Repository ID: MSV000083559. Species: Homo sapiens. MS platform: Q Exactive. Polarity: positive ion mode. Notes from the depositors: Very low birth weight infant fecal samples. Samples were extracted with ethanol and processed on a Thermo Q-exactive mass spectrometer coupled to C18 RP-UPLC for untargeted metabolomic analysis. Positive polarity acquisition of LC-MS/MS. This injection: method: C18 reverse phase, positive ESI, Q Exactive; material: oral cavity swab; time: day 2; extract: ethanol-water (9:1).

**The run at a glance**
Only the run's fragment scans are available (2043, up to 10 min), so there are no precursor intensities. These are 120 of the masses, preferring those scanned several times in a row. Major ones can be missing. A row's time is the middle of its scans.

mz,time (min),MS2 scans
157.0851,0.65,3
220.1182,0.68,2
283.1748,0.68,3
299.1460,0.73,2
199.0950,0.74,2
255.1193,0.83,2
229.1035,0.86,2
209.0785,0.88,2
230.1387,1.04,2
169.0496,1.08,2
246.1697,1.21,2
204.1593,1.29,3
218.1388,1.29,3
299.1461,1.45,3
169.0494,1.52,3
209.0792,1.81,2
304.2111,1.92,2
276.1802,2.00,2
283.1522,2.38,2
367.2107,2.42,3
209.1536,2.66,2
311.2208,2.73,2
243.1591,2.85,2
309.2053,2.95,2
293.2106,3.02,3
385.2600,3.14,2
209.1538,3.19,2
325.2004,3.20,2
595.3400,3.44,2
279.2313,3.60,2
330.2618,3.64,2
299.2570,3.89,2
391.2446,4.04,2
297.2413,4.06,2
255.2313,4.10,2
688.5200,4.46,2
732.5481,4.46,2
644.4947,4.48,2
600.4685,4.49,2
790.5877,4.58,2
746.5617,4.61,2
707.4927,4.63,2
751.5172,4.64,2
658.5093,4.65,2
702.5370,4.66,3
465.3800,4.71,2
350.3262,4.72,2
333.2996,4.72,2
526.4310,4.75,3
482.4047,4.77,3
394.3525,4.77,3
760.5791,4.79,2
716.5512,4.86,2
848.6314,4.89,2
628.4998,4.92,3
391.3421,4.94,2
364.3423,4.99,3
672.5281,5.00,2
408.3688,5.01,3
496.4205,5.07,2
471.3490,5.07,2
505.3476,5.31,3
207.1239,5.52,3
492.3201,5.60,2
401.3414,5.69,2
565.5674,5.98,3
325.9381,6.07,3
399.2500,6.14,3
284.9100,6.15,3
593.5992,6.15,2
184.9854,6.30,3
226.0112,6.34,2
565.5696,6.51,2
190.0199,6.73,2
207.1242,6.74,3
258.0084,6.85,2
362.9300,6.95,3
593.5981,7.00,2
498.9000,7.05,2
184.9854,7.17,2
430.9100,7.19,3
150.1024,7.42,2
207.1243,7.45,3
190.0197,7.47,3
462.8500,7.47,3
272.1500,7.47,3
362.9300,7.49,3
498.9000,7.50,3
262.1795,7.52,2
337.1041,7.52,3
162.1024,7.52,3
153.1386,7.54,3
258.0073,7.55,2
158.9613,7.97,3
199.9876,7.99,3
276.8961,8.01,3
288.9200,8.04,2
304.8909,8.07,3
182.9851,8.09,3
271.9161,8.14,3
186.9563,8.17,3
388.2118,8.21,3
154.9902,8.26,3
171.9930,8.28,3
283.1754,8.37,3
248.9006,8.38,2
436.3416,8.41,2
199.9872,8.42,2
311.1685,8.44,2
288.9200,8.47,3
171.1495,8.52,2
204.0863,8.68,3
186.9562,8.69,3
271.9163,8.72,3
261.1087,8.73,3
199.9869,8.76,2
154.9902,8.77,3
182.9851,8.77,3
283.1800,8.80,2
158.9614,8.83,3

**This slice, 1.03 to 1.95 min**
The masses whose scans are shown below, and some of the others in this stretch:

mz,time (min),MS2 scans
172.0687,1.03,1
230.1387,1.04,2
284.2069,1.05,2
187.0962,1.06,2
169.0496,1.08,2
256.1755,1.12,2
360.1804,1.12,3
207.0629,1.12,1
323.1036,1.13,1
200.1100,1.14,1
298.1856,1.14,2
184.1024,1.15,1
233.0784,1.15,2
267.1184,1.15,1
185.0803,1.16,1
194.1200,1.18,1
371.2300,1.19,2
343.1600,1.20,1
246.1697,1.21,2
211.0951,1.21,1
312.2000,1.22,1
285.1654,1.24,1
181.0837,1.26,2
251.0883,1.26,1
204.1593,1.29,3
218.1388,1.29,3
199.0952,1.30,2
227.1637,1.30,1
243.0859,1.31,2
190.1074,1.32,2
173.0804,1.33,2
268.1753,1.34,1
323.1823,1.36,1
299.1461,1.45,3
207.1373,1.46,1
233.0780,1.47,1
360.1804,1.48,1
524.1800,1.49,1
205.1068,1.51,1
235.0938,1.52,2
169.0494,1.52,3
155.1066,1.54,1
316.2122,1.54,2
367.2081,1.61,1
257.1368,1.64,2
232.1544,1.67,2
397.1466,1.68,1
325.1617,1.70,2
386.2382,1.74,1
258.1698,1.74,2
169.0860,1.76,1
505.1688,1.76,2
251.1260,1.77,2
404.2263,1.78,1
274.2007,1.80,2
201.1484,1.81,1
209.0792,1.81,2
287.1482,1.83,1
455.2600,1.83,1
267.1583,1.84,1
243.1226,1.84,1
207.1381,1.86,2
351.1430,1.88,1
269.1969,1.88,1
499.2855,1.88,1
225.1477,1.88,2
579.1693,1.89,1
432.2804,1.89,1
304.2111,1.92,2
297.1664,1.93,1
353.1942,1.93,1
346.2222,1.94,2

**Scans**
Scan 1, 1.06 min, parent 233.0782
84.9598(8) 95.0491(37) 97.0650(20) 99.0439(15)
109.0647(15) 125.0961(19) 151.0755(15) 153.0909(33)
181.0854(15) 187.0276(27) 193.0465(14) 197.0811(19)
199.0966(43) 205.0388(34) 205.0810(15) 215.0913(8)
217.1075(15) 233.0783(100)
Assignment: Tentative composition C11H14NaO4+. This scan alone may not settle the call.
Peaks: 95.0491 C6H7O+ (C5H7NaO3 lost); 97.0650 C6H9O+ (C5H5NaO3 lost); 99.0439 C5H7O2+ (C6H7NaO2 lost); 109.0647 C7H9O+ (C4H5NaO3 lost); 125.0961 C8H13O+ (C3HNaO3 lost); 151.0755 C9H11O2+ (C2H3NaO2 lost); 153.0909 C9H13O2+ (C2HNaO2 lost); 181.0854 C10H13O3+ (CHNaO lost); 193.0465 C8H10NaO4+ (C3H4 lost); 197.0811 C10H13O4+ (CHNa lost); 233.0783 C11H14NaO4+ (precursor)

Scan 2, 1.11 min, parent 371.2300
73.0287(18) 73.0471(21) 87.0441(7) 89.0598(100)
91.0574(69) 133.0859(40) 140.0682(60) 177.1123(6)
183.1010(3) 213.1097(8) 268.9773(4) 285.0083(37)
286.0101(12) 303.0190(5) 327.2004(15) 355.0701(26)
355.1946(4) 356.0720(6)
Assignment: Tentatively Octaethylene glycol, OCCOCCOCCOCCOCCOCCOCCOCCO (C16H34O9, [M+H]+). Much of the strong signal is not assigned to this ion.

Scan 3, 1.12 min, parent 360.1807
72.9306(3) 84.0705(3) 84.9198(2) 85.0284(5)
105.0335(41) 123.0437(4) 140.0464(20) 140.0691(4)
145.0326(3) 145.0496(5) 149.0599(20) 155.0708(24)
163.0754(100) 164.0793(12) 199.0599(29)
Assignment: Tentative composition C20H26NO5+.
Candidates for C20H22O5 [M+NH4]+, with the chance of each: 31% Di(propylene glycol) dibenzoate, CC(COCC(C)OC(=O)c1ccccc1)OC(=O)c1ccccc1; 10% 2-(2-benzoyloxypropoxy)propyl benzoate, CC(COC(=O)c1ccccc1)OCC(C)OC(=O)c1ccccc1; 9% 3-(3-benzoyloxypropoxy)propyl benzoate, O=C(OCCCOCCCOC(=O)c1ccccc1)c1ccccc1; 4% 2-(1-benzoyloxypropan-2-yloxy)propyl benzoate, CC(COC(=O)c1ccccc1)OC(C)COC(=O)c1ccccc1; 46% none of these
Peaks: 85.0284 C4H5O2+; 105.0335 C7H5O+; 140.0464 C7H8O3+•; 145.0496 C6H9O4+; 149.0599 C9H9O2+; 155.0708 C8H11O3+; 163.0754 C10H11O2+ (C10H15NO3 lost); 199.0599 C9H11O5+ (C11H15N lost)

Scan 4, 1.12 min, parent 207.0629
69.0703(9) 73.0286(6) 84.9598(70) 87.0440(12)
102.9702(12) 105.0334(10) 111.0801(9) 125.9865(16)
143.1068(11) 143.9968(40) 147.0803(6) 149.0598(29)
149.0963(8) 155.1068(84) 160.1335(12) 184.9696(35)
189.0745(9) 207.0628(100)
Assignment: The ion is C9H12NaO4+. This ion alone may not settle the call. Much of the strong signal is not assigned to this ion.

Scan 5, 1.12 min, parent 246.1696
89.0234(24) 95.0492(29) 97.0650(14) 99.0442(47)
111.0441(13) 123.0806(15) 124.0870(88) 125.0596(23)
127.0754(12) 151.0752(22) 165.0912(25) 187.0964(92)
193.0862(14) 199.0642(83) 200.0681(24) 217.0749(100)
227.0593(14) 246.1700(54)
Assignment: Likely formula C12H24NO4 ([M]+, ion C12H24NO4+).

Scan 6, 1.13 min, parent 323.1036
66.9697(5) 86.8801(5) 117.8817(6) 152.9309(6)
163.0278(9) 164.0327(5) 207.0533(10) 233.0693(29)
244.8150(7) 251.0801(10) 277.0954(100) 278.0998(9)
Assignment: Likely metal adduct ion.

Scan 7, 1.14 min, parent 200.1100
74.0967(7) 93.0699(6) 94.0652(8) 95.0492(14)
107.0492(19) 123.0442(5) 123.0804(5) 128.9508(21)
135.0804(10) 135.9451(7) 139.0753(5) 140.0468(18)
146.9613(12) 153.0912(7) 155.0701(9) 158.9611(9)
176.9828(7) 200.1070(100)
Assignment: Small ions: 94.0652 C6H8N+, 93.0699 C7H9+, 74.0967 C4H12N+.

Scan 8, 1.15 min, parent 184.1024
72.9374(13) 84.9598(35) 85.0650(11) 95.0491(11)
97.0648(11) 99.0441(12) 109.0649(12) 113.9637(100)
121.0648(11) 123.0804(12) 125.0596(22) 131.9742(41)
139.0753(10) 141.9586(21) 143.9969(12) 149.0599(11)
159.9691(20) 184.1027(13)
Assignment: Tentative composition C6H11N6O+. The selected precursor is its M+1 isotope peak.

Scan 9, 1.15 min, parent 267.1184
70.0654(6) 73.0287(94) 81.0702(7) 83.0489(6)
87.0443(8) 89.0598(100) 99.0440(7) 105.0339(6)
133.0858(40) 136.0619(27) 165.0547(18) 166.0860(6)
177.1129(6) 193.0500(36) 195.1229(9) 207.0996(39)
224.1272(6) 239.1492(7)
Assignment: Small ions: 89.0598 C4H9O2+, 87.0443 C4H7O2+, 81.0702 C6H9+, 73.0287 C3H5O2+, 70.0654 C4H8N+.

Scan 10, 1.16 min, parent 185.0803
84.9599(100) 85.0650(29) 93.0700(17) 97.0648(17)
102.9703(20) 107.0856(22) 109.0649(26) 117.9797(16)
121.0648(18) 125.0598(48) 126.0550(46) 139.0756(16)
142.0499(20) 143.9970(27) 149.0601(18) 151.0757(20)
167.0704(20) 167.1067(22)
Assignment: Likely formula C9H12O4 ([M+H]+, ion C9H13O4+).

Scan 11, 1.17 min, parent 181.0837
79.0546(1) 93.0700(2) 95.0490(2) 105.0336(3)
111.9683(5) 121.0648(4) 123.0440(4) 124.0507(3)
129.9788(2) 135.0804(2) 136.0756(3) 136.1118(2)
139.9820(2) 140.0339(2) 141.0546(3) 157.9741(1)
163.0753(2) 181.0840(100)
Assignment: Tentative composition C8H14NaO3+. This scan alone may not settle the call.

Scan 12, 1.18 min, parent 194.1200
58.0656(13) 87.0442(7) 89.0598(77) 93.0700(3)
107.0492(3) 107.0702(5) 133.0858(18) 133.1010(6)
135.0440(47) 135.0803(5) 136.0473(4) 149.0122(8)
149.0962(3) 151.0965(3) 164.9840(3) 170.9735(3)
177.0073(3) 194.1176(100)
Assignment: Likely formula C11H15NO2 ([M+H]+, ion C11H16NO2+).
Peaks: 58.0656 C3H8N+ (C8H8O2 lost); 87.0442 C4H7O2+ (C7H9N lost); 93.0700 C7H9+ (C4H7NO2 lost); 107.0492 C7H7O+ (C4H9NO lost); 133.1010 C10H13+ (CH3NO2 lost); 135.0440 C8H7O2+ (C3H9N lost); 135.0803 C9H11O+ (C2H5NO lost); 194.1176 C11H16NO2+ (precursor)

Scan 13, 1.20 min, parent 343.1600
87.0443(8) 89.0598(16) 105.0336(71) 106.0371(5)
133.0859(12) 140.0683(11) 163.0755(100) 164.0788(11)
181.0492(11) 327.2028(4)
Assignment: Small ions: 89.0598 C4H9O2+, 87.0443 C4H7O2+.

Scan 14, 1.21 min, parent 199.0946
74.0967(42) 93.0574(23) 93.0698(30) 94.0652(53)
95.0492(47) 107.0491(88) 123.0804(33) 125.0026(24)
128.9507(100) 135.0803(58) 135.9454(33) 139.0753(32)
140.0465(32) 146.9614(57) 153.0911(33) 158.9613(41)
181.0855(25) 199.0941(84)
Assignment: Small ions: 94.0652 C6H8N+, 93.0698 C7H9+.

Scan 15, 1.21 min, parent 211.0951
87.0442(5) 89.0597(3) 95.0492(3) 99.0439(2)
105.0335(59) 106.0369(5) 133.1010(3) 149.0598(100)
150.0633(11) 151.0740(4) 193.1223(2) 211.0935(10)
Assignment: Tentative composition C11H15O4+. This scan alone may not settle the call.
Candidates for C11H14O4 [M+H]+, with the chance of each: 47% 2-(2-Hydroxyethoxy)ethyl benzoate, O=C(OCCOCCO)c1ccccc1; 53% none of these
Peaks: 87.0442 C4H7O2+ (C7H8O2 lost); 105.0335 C7H5O+ (C4H10O3 lost); 149.0598 C9H9O2+ (C2H6O2 lost)

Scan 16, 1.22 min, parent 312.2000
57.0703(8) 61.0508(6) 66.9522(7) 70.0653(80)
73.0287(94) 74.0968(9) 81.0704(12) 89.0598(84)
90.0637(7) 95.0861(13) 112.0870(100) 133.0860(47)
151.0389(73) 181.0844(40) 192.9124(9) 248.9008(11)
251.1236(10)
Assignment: Small ions: 95.0861 C7H11+, 89.0598 C4H9O2+, 81.0704 C6H9+, 74.0968 C4H12N+, 73.0287 C3H5O2+, 70.0653 C4H8N+, 57.0703 C4H9+.

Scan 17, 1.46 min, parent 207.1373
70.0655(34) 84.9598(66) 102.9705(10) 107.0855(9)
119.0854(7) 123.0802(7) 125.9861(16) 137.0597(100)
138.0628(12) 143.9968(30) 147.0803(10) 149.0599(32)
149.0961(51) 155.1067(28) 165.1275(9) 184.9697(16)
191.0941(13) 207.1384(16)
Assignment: Small ions: 119.0854 C9H11+, 107.0855 C8H11+, 70.0655 C4H8N+.

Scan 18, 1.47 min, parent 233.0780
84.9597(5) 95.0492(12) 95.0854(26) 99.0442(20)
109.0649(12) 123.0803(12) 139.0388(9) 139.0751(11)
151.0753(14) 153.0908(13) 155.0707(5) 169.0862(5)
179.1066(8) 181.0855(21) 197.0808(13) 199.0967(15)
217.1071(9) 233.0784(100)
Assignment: Tentative composition C11H14NaO4+. This scan alone may not settle the call.
Peaks: 95.0492 C6H7O+ (C5H7NaO3 lost); 95.0854 C7H11+ (C4H3NaO4 lost); 99.0442 C5H7O2+ (C6H7NaO2 lost); 109.0649 C7H9O+ (C4H5NaO3 lost); 123.0803 C8H11O+ (C3H3NaO3 lost); 139.0388 C7H7O3+ (C4H7NaO lost); 139.0751 C8H11O2+ (C3H3NaO2 lost); 151.0753 C9H11O2+ (C2H3NaO2 lost); 153.0908 C9H13O2+ (C2HNaO2 lost); 155.0707 C8H11O3+ (C3H3NaO lost); 169.0862 C9H13O3+ (C2HNaO lost); 181.0855 C10H13O3+ (CHNaO lost); 197.0808 C10H13O4+ (CHNa lost); 233.0784 C11H14NaO4+ (precursor)

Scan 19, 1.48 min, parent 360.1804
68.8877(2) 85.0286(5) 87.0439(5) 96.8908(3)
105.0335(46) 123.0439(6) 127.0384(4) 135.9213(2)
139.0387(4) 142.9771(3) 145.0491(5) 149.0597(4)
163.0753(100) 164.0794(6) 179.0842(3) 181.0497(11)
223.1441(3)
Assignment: Tentatively Di(propylene glycol) dibenzoate, CC(COCC(C)OC(=O)c1ccccc1)OC(=O)c1ccccc1 (C20H22O5, [M+NH4]+). Likely class: Benzene and substituted derivatives.
Candidates for C20H22O5 [M+NH4]+, with the chance of each: 61% Di(propylene glycol) dibenzoate, CC(COCC(C)OC(=O)c1ccccc1)OC(=O)c1ccccc1; 14% 2-(2-benzoyloxypropoxy)propyl benzoate, CC(COC(=O)c1ccccc1)OCC(C)OC(=O)c1ccccc1; 6% 2-(1-benzoyloxypropan-2-yloxy)propyl benzoate, CC(COC(=O)c1ccccc1)OC(C)COC(=O)c1ccccc1; 4% 3-(3-benzoyloxypropoxy)propyl benzoate, O=C(OCCCOCCCOC(=O)c1ccccc1)c1ccccc1; 15% none of these
Peaks: 85.0286 C4H5O2+; 87.0439 C4H7O2+; 105.0335 C7H5O+; 123.0439 C7H7O2+; 127.0384 C6H7O3+; 145.0491 C6H9O4+; 149.0597 C9H9O2+; 163.0753 C10H11O2+ (C10H15NO3 lost); 181.0497 C9H9O4+ (C11H17NO lost)

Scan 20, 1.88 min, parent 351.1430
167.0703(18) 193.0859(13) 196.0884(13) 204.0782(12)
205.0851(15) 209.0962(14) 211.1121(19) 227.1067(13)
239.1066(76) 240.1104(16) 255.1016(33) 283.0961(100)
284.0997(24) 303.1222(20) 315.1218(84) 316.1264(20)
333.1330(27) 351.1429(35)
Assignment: Mass differences fit H2O to 333.1330, 2 H2O to 315.1218, C6H10O4 to 205.0851.

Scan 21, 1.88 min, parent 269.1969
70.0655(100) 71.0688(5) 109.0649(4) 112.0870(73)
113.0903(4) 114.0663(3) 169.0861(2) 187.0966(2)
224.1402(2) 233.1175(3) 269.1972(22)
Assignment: Tentative composition C13H25N4O2+.
Peaks: 70.0655 C4H8N+ (C9H17N3O2 lost); 112.0870 C5H10N3+ (C8H15NO2 lost); 269.1972 C13H25N4O2+ (precursor)

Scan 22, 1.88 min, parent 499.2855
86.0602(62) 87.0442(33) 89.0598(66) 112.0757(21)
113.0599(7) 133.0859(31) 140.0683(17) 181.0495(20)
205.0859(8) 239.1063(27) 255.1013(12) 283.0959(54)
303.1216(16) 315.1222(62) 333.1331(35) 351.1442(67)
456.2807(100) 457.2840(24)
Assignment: Mass differences fit HNCO to 456.2807. Small ions: 89.0598 C4H9O2+, 87.0442 C4H7O2+, 86.0602 C4H8NO+.

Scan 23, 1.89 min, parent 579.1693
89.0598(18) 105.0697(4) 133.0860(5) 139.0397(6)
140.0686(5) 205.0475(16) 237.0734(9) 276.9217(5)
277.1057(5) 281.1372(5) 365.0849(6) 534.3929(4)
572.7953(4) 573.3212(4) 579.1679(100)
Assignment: Tentative composition C27H31O14+.
Peaks: 89.0598 C4H9O2+; 105.0697 C8H9+; 133.0860 C6H13O3+; 139.0397 C7H7O3+; 277.1057 C15H17O5+; 281.1372 C15H21O5+; 365.0849 C17H17O9+; 579.1679 C27H31O14+ (precursor)

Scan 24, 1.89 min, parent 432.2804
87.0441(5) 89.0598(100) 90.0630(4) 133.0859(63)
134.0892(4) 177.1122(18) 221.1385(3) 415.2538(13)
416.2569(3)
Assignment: [M+NH4]+ of C18H38O10, probably Nonaethylene glycol, OCCOCCOCCOCCOCCOCCOCCOCCOCCO. Likely class: Organooxygen compounds.
Candidates for C18H38O10 [M+NH4]+, with the chance of each: 88% Nonaethylene glycol, OCCOCCOCCOCCOCCOCCOCCOCCOCCO; 12% none of these
Peaks: 87.0441 C4H7O2+; 89.0598 C4H9O2+; 133.0859 C6H13O3+; 177.1122 C8H17O4+; 415.2538 C18H39O10+ (NH3 lost)

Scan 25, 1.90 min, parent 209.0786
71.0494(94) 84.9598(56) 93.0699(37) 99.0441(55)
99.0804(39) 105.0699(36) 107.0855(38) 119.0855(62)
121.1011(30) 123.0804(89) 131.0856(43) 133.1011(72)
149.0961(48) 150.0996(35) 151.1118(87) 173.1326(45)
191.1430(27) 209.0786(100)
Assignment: Small ions: 107.0855 C8H11+, 93.0699 C7H9+.

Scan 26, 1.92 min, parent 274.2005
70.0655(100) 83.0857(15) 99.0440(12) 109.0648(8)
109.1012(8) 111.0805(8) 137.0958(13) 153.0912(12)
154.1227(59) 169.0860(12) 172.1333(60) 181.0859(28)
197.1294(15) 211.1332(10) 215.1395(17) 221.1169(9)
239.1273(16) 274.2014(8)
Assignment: Likely formula C14H27NO4 ([M+H]+, ion C14H28NO4+).
Peaks: 70.0655 C4H8N+; 83.0857 C6H11+ (C8H17NO4 lost); 99.0440 C5H7O2+ (C9H21NO2 lost); 109.0648 C7H9O+; 109.1012 C8H13+ (C6H15NO4 lost); 111.0805 C7H11O+ (C7H17NO3 lost); 137.0958 C9H13O+; 154.1227 C9H16NO+ (C5H12O3 lost); 172.1333 C9H18NO2+ (C5H10O2 lost); 211.1332 C12H19O3+; 274.2014 C14H28NO4+ (precursor)

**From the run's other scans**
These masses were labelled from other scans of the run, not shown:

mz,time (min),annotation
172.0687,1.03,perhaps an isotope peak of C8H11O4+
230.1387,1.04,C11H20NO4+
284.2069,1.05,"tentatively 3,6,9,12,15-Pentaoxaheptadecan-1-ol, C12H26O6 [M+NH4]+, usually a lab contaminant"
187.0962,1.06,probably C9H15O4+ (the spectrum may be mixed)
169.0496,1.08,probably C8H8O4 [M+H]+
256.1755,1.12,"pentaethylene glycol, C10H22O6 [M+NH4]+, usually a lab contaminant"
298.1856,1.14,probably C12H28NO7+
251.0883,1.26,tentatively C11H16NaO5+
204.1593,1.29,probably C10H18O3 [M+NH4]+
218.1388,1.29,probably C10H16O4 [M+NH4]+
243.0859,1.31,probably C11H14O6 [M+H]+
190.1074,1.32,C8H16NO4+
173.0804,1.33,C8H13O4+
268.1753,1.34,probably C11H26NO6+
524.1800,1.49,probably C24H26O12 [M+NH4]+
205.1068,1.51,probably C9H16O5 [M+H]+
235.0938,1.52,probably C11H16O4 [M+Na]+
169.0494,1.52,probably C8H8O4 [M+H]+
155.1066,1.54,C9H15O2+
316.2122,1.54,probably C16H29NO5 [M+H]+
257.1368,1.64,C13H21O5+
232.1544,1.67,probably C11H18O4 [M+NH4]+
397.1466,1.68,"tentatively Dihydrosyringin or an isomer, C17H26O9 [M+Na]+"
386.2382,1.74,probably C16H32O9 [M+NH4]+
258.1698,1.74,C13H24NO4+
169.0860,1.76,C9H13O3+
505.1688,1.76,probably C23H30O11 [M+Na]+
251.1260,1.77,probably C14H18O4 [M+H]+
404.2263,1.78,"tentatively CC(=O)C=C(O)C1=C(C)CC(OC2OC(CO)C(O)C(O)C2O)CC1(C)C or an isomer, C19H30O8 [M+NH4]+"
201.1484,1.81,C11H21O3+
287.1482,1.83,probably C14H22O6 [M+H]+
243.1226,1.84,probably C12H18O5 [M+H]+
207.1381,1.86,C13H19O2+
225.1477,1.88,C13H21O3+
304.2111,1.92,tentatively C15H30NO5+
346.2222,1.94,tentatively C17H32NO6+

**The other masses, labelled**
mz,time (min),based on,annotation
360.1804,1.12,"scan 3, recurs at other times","tentatively C20H26NO5+ (perhaps background, or a peak's tail)"
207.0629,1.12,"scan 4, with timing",probably [M+Na]+ of the molecule that gives 185.0803 (C9H12O4)
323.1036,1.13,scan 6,probably a metal adduct ion
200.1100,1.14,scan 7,unlabelled
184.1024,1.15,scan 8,perhaps an isotope peak of C6H11N6O+
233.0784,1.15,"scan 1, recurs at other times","tentatively C11H14NaO4+ (perhaps background, or a peak's tail)"
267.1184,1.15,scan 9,unlabelled
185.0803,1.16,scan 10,probably C9H12O4 [M+H]+
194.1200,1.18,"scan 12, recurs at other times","probably C11H15NO2 [M+H]+ (perhaps background, or a peak's tail)"
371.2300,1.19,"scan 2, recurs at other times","tentatively Octaethylene glycol, C16H34O9 [M+H]+ (the spectrum may be mixed), usually a lab contaminant (perhaps background, or a peak's tail)"
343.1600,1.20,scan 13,unlabelled
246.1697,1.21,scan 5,probably C12H24NO4 [M]+
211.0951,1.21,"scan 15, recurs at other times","tentatively C11H15O4+ (perhaps background, or a peak's tail)"
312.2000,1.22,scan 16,unlabelled
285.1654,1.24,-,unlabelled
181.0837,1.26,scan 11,tentatively C8H14NaO3+
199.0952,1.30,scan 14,unlabelled
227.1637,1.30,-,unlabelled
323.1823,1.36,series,"probably a PEG-type polymer or detergent, one of a series 44.026 Da apart in neutral mass"
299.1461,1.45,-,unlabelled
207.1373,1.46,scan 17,unlabelled
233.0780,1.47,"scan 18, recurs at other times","tentatively C11H14NaO4+ (perhaps background, or a peak's tail)"
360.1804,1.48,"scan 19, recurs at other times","tentatively Di(propylene glycol) dibenzoate, C20H22O5 [M+NH4]+, usually a lab contaminant (perhaps background, or a peak's tail)"
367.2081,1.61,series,"probably a PEG-type polymer or detergent, one of a series 44.026 Da apart in neutral mass"
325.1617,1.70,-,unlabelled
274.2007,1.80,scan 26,probably C14H27NO4 [M+H]+
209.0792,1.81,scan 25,unlabelled
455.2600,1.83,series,"probably a PEG-type polymer or detergent, one of a series 44.026 Da apart in neutral mass"
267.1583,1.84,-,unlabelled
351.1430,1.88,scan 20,unlabelled
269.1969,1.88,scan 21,tentatively C13H25N4O2+
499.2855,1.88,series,"probably a PEG-type polymer or detergent, one of a series 44.026 Da apart in neutral mass"
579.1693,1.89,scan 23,tentatively C27H31O14+
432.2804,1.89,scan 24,"likely Nonaethylene glycol, C18H38O10 [M+NH4]+, usually a lab contaminant"
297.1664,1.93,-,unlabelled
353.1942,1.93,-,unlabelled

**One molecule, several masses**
- At 1.16 min, 2 masses probably come from one molecule, C9H12O4: 185.0803 [M+H]+ and 207.0629 [M+Na]+.